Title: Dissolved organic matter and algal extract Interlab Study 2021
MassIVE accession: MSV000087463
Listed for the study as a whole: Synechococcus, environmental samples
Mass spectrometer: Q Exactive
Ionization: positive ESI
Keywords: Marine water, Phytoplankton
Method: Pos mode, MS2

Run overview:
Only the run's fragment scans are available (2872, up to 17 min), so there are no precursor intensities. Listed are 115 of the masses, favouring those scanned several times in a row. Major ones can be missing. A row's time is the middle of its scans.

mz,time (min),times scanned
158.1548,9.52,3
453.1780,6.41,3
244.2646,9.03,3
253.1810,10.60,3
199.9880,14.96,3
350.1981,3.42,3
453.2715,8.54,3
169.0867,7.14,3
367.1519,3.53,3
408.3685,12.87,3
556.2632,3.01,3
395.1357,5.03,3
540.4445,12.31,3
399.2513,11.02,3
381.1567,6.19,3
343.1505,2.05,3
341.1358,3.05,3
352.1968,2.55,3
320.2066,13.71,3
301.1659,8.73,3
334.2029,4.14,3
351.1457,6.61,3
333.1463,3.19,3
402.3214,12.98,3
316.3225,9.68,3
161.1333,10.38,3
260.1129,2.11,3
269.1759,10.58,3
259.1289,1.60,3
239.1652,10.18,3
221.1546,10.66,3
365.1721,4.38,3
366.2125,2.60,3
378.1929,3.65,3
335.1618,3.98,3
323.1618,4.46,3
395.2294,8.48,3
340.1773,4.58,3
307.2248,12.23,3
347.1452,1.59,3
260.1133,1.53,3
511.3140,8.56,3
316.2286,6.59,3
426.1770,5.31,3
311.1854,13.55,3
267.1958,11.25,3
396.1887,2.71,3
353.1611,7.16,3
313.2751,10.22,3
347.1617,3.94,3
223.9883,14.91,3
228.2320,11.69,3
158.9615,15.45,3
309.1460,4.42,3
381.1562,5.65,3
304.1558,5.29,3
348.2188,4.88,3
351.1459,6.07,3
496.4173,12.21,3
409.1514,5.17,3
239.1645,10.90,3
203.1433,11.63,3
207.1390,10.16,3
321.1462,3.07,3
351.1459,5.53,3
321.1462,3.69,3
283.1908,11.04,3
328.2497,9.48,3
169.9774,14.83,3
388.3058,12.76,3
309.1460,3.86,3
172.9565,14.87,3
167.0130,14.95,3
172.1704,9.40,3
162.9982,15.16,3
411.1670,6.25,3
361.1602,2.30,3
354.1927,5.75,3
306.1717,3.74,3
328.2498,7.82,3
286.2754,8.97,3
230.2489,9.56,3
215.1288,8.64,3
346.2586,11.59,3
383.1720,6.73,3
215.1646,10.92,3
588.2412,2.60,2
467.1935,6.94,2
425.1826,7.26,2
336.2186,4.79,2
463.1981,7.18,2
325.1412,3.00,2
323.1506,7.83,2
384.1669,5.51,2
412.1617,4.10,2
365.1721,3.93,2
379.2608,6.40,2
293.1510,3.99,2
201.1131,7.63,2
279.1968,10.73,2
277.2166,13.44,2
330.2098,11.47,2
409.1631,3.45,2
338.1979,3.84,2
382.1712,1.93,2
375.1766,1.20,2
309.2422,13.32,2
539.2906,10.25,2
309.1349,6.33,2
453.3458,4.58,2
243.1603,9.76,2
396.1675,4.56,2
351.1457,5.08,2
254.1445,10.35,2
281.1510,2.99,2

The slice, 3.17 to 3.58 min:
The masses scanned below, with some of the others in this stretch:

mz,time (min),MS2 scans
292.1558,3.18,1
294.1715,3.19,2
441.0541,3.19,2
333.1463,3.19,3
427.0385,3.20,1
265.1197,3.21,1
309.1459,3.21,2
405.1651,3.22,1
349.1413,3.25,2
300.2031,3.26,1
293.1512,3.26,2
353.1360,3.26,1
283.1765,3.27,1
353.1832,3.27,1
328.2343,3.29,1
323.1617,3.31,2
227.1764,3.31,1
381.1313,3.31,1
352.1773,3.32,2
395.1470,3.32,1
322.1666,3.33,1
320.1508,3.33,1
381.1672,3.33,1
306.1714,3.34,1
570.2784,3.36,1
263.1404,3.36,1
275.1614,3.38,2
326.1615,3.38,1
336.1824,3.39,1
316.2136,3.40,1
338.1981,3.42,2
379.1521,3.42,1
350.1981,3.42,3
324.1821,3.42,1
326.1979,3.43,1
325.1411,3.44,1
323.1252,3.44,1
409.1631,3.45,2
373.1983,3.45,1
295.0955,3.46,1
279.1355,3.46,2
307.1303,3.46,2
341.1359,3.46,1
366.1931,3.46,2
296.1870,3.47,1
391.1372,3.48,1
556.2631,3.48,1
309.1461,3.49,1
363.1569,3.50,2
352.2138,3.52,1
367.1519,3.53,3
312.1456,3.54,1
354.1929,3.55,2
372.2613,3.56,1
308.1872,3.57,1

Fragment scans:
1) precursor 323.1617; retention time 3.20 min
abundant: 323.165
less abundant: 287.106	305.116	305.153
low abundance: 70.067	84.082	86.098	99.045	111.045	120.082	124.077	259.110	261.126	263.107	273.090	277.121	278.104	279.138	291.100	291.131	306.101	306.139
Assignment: Ion formula probably C16H23N2O5+. This spectrum alone may not be enough to confirm it. Estimated probability 0.65.
Peaks:
70.067: C4H8N+
84.082: C5H10N+
86.098: C5H12N+
99.045: C5H7O2+
111.045: C6H7O2+
120.082: C8H10N+
124.077: C7H10NO+ (loss of C9H13NO4)
259.110: C14H15N2O3+
261.126: C14H17N2O3+ (loss of C2H6O2)
277.121: C14H17N2O4+ (loss of C2H6O)
278.104: C14H16NO5+ (loss of C2H7N)
305.153: C16H21N2O4+ (loss of H2O)
323.165: C16H23N2O5+ precursor

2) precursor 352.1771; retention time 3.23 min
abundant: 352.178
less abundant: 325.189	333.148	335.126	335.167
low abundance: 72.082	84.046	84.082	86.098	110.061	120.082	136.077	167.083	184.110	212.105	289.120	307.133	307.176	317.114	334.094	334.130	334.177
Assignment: Ion formula probably C18H26NO6+. This spectrum alone may not be enough to confirm it.

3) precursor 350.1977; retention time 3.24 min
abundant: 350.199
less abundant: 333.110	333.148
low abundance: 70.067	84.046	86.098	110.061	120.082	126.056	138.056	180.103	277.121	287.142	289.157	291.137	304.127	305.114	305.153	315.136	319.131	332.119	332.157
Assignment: Low-mass fragments fit 138.056 C7H8NO2+, 126.056 C6H8NO2+, 120.082 C8H10N+, 110.061 C6H8NO+, 86.098 C5H12N+. No formula scored well. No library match.

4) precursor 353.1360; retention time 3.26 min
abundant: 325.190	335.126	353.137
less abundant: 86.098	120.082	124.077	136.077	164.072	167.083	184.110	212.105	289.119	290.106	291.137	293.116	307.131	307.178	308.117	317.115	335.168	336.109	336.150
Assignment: Ion formula probably C16H21N2O7+. This scan alone may not settle the call. Estimated probability 0.80.
Peaks:
86.098: C5H12N+
120.082: C8H10N+
124.077: C7H10NO+
136.077: C8H10NO+
164.072: C9H10NO2+ (loss of C7H11NO5)
167.083: C8H11N2O2+ (loss of C8H10O5)
289.119: C12H19NO7+•
290.106: C15H16NO5+ (loss of CH5NO2)
291.137: C15H19N2O4+ (loss of CH2O3)
293.116: C14H17N2O5+ (loss of C2H4O2)
307.131: C15H19N2O5+ (loss of CH2O2)
308.117: C15H18NO6+ (loss of CH3NO)
317.115: C16H17N2O5+ (loss of 2 H2O)
335.126: C16H19N2O6+ (loss of H2O)
353.137: C16H21N2O7+ precursor

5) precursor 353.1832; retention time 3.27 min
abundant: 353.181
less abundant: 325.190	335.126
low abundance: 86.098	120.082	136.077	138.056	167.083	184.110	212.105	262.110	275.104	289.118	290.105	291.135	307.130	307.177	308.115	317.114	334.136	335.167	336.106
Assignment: Neutral losses: CO to 325.190. Low-mass fragments fit 167.083 C8H11N2O2+, 138.056 C7H8NO2+, 136.077 C8H10NO+, 120.082 C8H10N+. No formula scored well. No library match.

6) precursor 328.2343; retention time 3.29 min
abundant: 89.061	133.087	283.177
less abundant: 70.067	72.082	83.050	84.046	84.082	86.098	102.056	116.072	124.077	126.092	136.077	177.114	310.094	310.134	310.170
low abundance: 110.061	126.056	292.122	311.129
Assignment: Neutral losses: C2H7N to 283.177. Low-mass fragments fit 126.092 C7H12NO+, 126.056 C6H8NO2+, 124.077 C7H10NO+, 116.072 C5H10NO2+, 110.061 C6H8NO+, 102.056 C4H8NO2+. No formula scored well. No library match.

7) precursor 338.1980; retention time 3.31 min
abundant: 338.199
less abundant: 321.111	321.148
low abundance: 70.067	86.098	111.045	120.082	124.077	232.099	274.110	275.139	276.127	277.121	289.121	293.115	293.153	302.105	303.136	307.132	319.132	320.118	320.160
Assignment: Low-mass fragments fit 124.077 C7H10NO+, 120.082 C8H10N+, 111.045 C6H7O2+. No formula scored well. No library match.

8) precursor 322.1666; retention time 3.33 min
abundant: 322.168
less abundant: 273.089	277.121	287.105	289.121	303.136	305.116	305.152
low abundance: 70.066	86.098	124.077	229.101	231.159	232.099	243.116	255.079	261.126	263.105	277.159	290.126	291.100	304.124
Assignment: Likely metal adduct ion. Estimated probability 0.53.

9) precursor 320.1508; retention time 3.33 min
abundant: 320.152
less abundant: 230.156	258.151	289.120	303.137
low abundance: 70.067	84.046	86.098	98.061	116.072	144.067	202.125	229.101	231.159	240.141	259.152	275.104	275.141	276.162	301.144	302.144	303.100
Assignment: Ion formula probably C17H22NO5+. This scan alone may not settle the call. Estimated probability 0.68.
Peaks:
70.067: C4H8N+
84.046: C4H6NO+
86.098: C5H12N+
98.061: C5H8NO+
116.072: C5H10NO2+
144.067: C6H10NO3+ (loss of C11H12O2)
202.125: C13H16NO+ (loss of C4H6O4)
230.156: C15H20NO+ (loss of C2H2O4)
240.141: C16H18NO+ (loss of CH4O4)
258.151: C16H20NO2+ (loss of CH2O3)
276.162: C16H22NO3+ (loss of CO2)
320.152: C17H22NO5+ precursor

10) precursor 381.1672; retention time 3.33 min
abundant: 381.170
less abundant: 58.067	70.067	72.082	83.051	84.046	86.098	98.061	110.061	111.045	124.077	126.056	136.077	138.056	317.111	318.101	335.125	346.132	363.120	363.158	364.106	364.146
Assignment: Ion formula probably C18H25N2O7+. Another ion of the same compound would help confirm this. Estimated probability 0.74.
Peaks:
58.067: C3H8N+
70.067: C4H8N+
72.082: C4H10N+
83.051: C5H7O+
84.046: C4H6NO+
86.098: C5H12N+
98.061: C5H8NO+
110.061: C6H8NO+
111.045: C6H7O2+
124.077: C7H10NO+
126.056: C6H8NO2+
136.077: C8H10NO+
138.056: C7H8NO2+
346.132: C18H20NO6+ (loss of H2O + NH3)
363.158: C18H23N2O6+ (loss of H2O)
381.170: C18H25N2O7+ precursor

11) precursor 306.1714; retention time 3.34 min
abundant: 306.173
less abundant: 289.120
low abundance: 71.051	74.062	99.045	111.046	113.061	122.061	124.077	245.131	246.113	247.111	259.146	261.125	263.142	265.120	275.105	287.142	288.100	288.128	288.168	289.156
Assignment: Ion formula probably C17H24NO4+.

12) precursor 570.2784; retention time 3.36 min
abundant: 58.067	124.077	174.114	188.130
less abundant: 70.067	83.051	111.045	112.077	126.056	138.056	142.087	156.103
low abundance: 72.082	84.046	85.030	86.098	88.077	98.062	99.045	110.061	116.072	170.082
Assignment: Ion formula probably C24H44NO14+. Estimated probability 0.56.
Peaks:
58.067: C3H8N+
70.067: C4H8N+
72.082: C4H10N+
83.051: C5H7O+
84.046: C4H6NO+
85.030: C4H5O2+
86.098: C5H12N+
88.077: C4H10NO+
98.062: C5H8NO+
99.045: C5H7O2+
110.061: C6H8NO+
111.045: C6H7O2+
112.077: C6H10NO+
116.072: C5H10NO2+
124.077: C7H10NO+
126.056: C6H8NO2+
138.056: C7H8NO2+
142.087: C7H12NO2+
156.103: C8H14NO2+
170.082: C8H12NO3+
174.114: C8H16NO3+
188.130: C9H18NO3+

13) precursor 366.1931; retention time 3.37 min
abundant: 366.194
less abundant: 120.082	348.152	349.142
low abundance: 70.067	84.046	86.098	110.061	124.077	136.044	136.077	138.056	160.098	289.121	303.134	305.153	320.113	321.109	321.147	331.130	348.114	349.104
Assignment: Low-mass fragments fit 160.098 C7H14NO3+, 138.056 C7H8NO2+, 136.077 C8H10NO+, 124.077 C7H10NO+, 120.082 C8H10N+, 110.061 C6H8NO+. No formula scored well. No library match.

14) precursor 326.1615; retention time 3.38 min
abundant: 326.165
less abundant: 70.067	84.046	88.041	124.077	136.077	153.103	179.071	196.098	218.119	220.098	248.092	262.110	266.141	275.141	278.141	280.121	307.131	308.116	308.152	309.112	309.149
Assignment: Ion formula probably C16H24NO6+. Estimated probability 0.88.
Peaks:
70.067: C4H8N+
84.046: C4H6NO+
88.041: C3H6NO2+
124.077: C7H10NO+
136.077: C8H10NO+ (loss of C8H14O5)
179.071: C10H11O3+ (loss of C6H13NO3)
196.098: C10H14NO3+ (loss of C6H10O3)
218.119: C13H16NO2+ (loss of C3H8O4)
220.098: C12H14NO3+ (loss of C4H10O3)
262.110: C14H16NO4+
266.141: C14H20NO4+ (loss of C2H4O2)
278.141: C15H20NO4+ (loss of CH4O2)
280.121: C14H18NO5+ (loss of C2H6O)
308.152: C16H22NO5+ (loss of H2O)
326.165: C16H24NO6+ precursor

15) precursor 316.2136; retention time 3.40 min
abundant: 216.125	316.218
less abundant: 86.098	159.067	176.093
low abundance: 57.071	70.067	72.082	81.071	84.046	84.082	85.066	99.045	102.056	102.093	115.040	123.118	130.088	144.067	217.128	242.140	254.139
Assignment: Tentative formulas, best first: C16H30NO5+ 0.60. The first would be C16H29NO5 as [M+H]+. Under C16H30NO5+: peaks explained: 216.125 C10H18NO4+, 176.093 C7H14NO4+, 159.067 C7H11O4+, 144.067 C6H10NO3+, 123.118 C9H15+, 115.040 C5H7O3+, 102.093 C5H12NO+, 102.056 C4H8NO2+, 99.045 C5H7O2+, 86.098 C5H12N+, 85.066 C5H9O+, 84.082 C5H10N+, 84.046 C4H6NO+, 81.071 C6H9+, 72.082 C4H10N+, 70.067 C4H8N+. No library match.

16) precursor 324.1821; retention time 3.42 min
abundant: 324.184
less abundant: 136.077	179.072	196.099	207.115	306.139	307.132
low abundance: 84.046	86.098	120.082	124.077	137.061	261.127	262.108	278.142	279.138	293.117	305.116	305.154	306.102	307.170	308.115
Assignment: Neutral losses: C2H6O to 278.142. Low-mass fragments fit 137.061 C8H9O2+, 136.077 C8H10NO+, 124.077 C7H10NO+, 120.082 C8H10N+. No formula scored well. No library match.

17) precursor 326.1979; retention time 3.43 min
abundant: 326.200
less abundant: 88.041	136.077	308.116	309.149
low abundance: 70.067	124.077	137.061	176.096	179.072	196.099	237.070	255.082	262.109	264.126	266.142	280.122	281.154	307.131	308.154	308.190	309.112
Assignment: Neutral losses: H2O to 308.190. Low-mass fragments fit 136.077 C8H10NO+, 124.077 C7H10NO+. No formula scored well. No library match.

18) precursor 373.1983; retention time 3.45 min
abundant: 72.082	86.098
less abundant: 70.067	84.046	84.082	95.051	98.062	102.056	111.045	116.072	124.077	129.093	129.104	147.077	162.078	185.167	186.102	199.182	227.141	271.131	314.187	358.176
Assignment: Neutral losses: C6H10O4 to 227.141. Low-mass fragments fit 147.077 C5H11N2O3+, 129.104 C6H13N2O+, 129.093 C7H13O2+, 124.077 C7H10NO+, 116.072 C5H10NO2+, 111.045 C6H7O2+, 102.056 C4H8NO2+, 95.051 C6H7O+. No formula scored well. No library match.

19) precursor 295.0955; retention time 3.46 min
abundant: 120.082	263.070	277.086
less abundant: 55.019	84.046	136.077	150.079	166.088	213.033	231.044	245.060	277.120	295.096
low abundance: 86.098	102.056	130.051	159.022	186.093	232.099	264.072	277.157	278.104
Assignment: Neutral losses: H2O to 277.086, CH4O to 263.070. Low-mass fragments fit 136.077 C8H10NO+, 130.051 C5H8NO3+, 120.082 C8H10N+, 102.056 C4H8NO2+. No formula scored well. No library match.

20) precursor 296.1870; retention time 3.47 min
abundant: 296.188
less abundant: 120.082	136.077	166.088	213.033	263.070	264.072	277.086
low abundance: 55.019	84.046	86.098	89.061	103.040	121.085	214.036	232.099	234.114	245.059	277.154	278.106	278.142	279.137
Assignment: Ion formula probably C16H26NO4+. This scan alone may not settle the call.

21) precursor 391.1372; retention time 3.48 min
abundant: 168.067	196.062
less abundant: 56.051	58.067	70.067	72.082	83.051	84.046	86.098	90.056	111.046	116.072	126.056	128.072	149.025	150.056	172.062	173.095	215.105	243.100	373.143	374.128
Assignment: Neutral losses: C6H8O6 to 215.105. Low-mass fragments fit 172.062 C7H10NO4+, 168.067 C8H10NO3+, 128.072 C6H10NO2+, 126.056 C6H8NO2+, 116.072 C5H10NO2+, 111.046 C6H7O2+. No formula scored well. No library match.

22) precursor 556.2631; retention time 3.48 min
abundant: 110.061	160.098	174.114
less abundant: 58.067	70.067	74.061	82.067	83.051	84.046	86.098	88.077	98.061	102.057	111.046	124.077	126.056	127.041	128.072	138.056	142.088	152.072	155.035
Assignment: Low-mass fragments fit 174.114 C8H16NO3+, 160.098 C7H14NO3+, 155.035 C7H7O4+, 152.072 C8H10NO2+, 142.088 C7H12NO2+, 138.056 C7H8NO2+, 128.072 C6H10NO2+, 127.041 C6H7O3+, 126.056 C6H8NO2+, 124.077 C7H10NO+, 110.061 C6H8NO+, 98.061 C5H8NO+. Tentative formulas, best first: C23H42NO14+ 0.21. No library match.

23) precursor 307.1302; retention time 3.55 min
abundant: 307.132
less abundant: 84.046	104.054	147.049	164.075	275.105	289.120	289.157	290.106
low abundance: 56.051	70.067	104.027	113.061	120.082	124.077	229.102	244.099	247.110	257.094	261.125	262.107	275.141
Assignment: Ion formula C15H19N2O5+; adduct and structure open. This scan alone may not settle the call. Estimated probability 0.98.
Peaks:
56.051: C3H6N+
70.067: C4H8N+
84.046: C4H6NO+
104.027: C7H4O+•
113.061: C6H9O2+ (loss of C9H10N2O3)
120.082: C8H10N+ (loss of C7H9NO5)
124.077: C7H10NO+ (loss of C8H9NO4)
244.099: C14H14NO3+ (loss of CH5NO2)
247.110: C13H15N2O3+ (loss of C2H4O2)
257.094: C14H13N2O3+
261.125: C14H17N2O3+ (loss of CH2O2)
275.105: C14H15N2O4+ (loss of CH4O)
289.120: C15H17N2O4+ (loss of H2O)
307.132: C15H19N2O5+ precursor

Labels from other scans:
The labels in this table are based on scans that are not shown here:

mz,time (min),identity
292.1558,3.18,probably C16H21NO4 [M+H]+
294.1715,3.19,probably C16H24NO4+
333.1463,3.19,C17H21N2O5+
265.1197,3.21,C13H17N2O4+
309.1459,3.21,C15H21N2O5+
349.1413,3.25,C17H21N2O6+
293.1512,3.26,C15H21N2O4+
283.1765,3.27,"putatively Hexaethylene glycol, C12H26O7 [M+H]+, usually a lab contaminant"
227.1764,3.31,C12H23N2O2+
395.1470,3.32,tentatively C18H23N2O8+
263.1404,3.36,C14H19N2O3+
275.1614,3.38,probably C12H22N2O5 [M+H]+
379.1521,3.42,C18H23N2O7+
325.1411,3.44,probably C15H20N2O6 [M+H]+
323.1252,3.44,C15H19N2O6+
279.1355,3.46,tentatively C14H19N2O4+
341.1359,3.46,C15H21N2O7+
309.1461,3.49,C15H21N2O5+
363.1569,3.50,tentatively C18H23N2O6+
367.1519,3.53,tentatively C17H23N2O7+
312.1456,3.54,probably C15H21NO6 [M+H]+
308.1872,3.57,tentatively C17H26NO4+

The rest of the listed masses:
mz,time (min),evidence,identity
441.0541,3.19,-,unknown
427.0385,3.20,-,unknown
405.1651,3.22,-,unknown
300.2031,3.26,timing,"probably [M+NH4]+ of the molecule that gives 283.1765 (putatively Hexaethylene glycol), usually a lab contaminant"
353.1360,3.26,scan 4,tentatively C16H21N2O7+
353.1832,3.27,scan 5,unknown
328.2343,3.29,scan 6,unknown
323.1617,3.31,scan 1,tentatively C16H23N2O5+
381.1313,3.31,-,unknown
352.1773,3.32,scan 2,tentatively C18H26NO6+
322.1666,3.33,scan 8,probably a metal adduct ion
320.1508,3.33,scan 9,tentatively C17H22NO5+
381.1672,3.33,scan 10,tentatively C18H25N2O7+
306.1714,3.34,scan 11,tentatively C17H24NO4+
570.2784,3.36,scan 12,tentatively C24H44NO14+
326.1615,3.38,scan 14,tentatively C16H24NO6+
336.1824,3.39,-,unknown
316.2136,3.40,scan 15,unknown
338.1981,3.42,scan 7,unknown
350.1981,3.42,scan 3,unknown
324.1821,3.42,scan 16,unknown
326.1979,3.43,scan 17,unknown
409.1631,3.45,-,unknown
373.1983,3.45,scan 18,unknown
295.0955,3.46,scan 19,unknown
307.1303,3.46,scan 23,probably C15H19N2O5+
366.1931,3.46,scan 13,unknown
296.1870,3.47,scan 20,tentatively C16H26NO4+
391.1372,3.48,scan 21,unknown
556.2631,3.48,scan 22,unknown
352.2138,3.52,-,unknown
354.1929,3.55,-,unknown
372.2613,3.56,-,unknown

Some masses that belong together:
- At 3.27 min, 2 masses probably come from one molecule, putatively Hexaethylene glycol (C12H26O7), usually a lab contaminant: 283.1765 [M+H]+ and 300.2031 [M+NH4]+.